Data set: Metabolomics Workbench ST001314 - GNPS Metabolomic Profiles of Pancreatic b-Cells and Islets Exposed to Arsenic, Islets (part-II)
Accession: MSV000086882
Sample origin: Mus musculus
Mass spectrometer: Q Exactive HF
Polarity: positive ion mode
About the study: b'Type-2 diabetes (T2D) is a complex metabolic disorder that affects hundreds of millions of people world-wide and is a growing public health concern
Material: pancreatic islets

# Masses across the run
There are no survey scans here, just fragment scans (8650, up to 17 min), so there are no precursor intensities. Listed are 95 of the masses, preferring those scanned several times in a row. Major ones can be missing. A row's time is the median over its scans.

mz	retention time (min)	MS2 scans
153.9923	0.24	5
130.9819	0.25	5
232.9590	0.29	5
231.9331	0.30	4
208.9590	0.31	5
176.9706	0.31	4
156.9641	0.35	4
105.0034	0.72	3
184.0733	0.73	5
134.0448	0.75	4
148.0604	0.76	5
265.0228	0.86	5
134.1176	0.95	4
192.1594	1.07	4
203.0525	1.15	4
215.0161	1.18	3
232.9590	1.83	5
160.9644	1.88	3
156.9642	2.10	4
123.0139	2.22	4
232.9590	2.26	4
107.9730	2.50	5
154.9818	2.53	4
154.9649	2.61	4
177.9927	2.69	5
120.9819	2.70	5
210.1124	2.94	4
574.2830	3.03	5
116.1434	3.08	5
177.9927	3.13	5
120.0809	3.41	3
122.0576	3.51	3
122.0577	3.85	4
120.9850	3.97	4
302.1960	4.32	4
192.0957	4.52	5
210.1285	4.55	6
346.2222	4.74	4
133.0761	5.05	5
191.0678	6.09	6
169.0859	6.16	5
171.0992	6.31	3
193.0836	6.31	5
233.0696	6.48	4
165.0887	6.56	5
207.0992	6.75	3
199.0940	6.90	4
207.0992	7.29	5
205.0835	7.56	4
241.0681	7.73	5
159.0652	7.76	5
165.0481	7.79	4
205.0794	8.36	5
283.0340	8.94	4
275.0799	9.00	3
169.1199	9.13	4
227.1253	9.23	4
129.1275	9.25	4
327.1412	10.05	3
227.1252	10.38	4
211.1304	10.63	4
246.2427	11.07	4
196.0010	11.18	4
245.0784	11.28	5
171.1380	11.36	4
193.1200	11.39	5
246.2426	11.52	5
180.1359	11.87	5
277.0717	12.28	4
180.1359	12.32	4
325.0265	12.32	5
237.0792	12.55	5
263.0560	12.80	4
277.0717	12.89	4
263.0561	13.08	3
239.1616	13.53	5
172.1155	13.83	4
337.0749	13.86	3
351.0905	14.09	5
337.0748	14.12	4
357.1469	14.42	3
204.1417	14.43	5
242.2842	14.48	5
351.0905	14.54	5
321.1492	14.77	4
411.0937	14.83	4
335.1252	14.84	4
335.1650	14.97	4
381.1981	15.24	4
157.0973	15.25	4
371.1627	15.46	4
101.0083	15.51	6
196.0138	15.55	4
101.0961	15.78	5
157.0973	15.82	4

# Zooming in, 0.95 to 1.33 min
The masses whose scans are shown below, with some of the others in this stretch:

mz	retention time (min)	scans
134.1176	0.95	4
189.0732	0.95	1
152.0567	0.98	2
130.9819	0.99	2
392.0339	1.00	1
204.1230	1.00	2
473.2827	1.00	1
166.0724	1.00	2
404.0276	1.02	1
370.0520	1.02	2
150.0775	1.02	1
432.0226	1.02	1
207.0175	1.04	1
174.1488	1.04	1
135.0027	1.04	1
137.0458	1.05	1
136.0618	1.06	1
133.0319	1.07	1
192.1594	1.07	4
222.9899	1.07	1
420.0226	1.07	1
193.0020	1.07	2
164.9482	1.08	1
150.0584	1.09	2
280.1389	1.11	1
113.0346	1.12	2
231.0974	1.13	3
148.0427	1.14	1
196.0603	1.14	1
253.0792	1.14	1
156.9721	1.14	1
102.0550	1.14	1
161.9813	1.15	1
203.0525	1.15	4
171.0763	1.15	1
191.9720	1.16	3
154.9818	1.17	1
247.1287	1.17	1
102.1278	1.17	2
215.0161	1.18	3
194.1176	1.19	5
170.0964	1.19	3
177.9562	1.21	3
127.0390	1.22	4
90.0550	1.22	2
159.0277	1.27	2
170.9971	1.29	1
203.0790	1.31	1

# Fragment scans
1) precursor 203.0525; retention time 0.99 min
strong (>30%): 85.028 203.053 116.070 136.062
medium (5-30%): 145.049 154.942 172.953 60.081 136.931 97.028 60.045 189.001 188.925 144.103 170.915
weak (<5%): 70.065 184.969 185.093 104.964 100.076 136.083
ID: Ion C6H12NaO6+, likely [M+Na]+ of C6H12O6; structure open.

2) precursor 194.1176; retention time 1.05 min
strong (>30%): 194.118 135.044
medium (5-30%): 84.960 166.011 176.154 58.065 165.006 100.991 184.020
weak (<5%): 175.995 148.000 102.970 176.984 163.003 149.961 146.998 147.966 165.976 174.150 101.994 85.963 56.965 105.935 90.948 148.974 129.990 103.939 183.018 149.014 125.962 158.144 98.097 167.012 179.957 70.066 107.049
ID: Ion C11H16NO2+, likely [M+H]+ of C11H15NO2; structure open.

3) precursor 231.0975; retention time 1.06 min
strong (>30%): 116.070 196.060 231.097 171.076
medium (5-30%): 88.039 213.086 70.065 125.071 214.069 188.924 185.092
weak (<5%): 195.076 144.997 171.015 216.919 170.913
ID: [M+H]+ of C9H14N2O5; probably Aspartyl-proline, NC(CC(=O)O)C(=O)N1CCCC1C(=O)O or a near isomer. Likely class: Carboxylic acids and derivatives.
Peak assignments: 231.097 precursor; 213.086 C9H13N2O4+; 196.060 C9H10NO4+; 195.076 C9H11N2O3+; 185.092 C8H13N2O3+; 171.076 C7H11N2O3+; 125.071 C6H9N2O+; 116.070 C5H10NO2+; 88.039 C3H6NO2+; 70.065 C4H8N+

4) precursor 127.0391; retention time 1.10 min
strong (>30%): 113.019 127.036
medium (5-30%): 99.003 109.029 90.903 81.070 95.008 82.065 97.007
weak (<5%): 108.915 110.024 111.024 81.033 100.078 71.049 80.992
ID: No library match. Formula: undetermined.

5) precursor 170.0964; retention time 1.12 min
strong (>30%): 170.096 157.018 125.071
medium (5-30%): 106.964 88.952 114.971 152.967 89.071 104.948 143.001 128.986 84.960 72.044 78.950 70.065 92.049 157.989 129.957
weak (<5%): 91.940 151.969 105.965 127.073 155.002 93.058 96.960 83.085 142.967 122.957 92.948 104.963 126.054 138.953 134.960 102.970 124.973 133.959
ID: Best ion formula, uncertain: C12H12N+. Much of the strong signal is not assigned to this ion.

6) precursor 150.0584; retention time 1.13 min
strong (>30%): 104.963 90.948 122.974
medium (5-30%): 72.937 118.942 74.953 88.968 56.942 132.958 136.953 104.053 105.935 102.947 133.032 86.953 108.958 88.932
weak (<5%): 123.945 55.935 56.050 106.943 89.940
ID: The ion is C5H12NO2S+. Much of the strong signal is not assigned to this ion.

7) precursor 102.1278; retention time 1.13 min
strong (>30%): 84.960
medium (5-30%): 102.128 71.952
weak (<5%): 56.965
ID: Best ion formula, uncertain: C6H16N+. Much of the strong signal is not assigned to this ion.

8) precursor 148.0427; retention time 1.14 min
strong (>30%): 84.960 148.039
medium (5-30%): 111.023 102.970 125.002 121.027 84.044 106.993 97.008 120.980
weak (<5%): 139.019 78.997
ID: Best ion formula, uncertain: C5H10NO2S+. The call may need more than this one scan. Much of the strong signal is not assigned to this ion.

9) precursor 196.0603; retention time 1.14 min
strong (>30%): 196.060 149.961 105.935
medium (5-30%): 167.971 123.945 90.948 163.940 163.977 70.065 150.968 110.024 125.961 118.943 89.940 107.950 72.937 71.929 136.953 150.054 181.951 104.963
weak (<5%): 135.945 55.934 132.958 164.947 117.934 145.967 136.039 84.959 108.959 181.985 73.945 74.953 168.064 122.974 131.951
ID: The ion is C9H10NO4+. May be an in-source fragment. Much of the strong signal is not assigned to this ion.

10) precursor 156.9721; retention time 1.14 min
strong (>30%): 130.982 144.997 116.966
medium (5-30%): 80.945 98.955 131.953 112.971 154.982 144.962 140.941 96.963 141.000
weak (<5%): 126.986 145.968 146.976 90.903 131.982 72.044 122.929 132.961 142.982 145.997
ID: Reads as inorganic or metal-containing ion.

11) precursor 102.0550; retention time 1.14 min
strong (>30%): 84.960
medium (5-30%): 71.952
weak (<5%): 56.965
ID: The ion is C4H8NO2+. Much of the strong signal is not assigned to this ion.

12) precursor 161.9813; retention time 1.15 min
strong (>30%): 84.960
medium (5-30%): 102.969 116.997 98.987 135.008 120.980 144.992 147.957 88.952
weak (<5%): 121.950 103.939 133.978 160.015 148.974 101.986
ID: Reads as inorganic or metal-containing ion.

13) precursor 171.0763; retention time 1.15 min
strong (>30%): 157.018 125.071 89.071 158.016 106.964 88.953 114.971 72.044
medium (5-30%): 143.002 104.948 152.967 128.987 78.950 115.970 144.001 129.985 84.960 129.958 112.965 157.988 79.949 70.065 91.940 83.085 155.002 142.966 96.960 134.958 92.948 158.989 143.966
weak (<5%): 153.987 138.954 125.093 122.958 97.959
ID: The ion is C7H11N2O3+. May be an in-source fragment. Much of the strong signal is not assigned to this ion.

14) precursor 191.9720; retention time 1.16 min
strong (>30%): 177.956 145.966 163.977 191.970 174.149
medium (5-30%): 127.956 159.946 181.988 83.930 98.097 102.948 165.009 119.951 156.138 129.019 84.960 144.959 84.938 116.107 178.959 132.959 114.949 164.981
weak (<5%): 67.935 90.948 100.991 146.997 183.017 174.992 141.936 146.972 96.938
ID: Reads as inorganic or metal-containing ion.

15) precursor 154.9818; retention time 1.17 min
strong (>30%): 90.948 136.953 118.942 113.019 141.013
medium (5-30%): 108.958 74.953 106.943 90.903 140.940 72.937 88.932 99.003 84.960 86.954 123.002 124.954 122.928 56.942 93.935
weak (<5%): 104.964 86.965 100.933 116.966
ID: Reads as inorganic or metal-containing ion.

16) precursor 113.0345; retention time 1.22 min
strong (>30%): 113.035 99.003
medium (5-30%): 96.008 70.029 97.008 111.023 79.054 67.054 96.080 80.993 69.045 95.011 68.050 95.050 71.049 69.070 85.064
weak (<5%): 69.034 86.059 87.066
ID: Ion C4H5N2O2+, likely [M+H]+ of C4H4N2O2; structure open.

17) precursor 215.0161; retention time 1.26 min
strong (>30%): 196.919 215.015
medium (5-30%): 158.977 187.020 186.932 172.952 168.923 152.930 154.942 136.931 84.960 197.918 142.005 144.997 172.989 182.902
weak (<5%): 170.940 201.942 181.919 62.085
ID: Reads as inorganic or metal-containing ion.

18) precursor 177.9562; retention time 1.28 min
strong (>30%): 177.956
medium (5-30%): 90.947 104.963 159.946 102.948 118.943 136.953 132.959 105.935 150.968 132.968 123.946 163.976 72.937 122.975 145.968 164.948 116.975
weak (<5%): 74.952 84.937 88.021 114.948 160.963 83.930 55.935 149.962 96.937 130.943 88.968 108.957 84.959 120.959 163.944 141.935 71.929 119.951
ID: Reads as inorganic or metal-containing ion.

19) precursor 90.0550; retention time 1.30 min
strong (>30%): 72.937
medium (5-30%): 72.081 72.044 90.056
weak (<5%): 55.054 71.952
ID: The ion is C3H8NO2+. Much of the strong signal is not assigned to this ion.

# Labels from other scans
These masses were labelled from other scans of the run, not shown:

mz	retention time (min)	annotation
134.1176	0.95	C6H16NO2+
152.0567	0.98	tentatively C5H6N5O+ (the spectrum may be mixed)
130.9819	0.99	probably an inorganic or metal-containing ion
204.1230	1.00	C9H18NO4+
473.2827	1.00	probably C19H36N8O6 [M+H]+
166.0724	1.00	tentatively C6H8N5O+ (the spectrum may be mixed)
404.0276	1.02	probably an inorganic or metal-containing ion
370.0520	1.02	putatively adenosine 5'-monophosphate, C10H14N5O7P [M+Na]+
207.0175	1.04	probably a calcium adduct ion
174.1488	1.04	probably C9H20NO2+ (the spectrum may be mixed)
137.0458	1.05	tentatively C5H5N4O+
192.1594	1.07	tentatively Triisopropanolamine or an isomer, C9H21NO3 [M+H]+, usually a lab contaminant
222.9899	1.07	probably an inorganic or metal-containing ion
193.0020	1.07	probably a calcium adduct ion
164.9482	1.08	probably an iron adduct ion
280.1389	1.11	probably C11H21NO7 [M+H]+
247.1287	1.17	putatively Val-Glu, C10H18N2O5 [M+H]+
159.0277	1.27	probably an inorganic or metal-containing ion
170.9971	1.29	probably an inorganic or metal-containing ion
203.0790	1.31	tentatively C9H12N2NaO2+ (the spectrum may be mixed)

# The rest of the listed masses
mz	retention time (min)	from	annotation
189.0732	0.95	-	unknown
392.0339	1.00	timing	probably [M+2Na-H]+ of the molecule that gives 370.0520 (putatively adenosine 5'-monophosphate)
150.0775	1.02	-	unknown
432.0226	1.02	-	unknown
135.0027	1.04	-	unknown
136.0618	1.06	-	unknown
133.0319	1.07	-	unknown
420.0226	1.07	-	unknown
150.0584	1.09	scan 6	probably C5H12NO2S+ (the spectrum may be mixed)
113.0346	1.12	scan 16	probably C4H4N2O2 [M+H]+
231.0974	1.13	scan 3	likely Aspartyl-proline or an isomer, C9H14N2O5 [M+H]+
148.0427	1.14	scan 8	tentatively C5H10NO2S+ (the spectrum may be mixed)
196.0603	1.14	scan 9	probably C9H10NO4+ (the spectrum may be mixed)
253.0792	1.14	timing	probably [M+Na]+ of the molecule that gives 231.0974 (likely Aspartyl-proline or an isomer)
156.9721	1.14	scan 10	probably an inorganic or metal-containing ion
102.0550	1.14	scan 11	probably C4H8NO2+ (the spectrum may be mixed)
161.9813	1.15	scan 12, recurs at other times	probably an inorganic or metal-containing ion (perhaps background, or a peak's tail)
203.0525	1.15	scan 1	probably C6H12O6 [M+Na]+
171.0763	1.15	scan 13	probably C7H11N2O3+ (the spectrum may be mixed)
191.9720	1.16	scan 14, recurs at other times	probably an inorganic or metal-containing ion (perhaps background, or a peak's tail)
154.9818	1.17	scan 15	probably an inorganic or metal-containing ion
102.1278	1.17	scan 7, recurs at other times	tentatively C6H16N+ (the spectrum may be mixed) (perhaps background, or a peak's tail)
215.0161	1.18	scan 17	probably an inorganic or metal-containing ion
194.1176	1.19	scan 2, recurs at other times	probably C11H15NO2 [M+H]+ (perhaps background, or a peak's tail)
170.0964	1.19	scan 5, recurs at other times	tentatively C12H12N+ (the spectrum may be mixed) (perhaps background, or a peak's tail)
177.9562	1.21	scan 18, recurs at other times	probably an inorganic or metal-containing ion (perhaps background, or a peak's tail)
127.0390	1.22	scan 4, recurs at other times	unknown (perhaps background, or a peak's tail)
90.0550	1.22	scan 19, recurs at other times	probably C3H8NO2+ (the spectrum may be mixed) (perhaps background, or a peak's tail)

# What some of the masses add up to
- At 1.02 min, 2 masses probably come from one molecule, putatively adenosine 5'-monophosphate (C10H14N5O7P): 370.0520 [M+Na]+ and 392.0339 [M+2Na-H]+.
- At 1.13 min, 2 masses probably come from one molecule, likely Aspartyl-proline or an isomer (C9H14N2O5): 231.0974 [M+H]+ and 253.0792 [M+Na]+.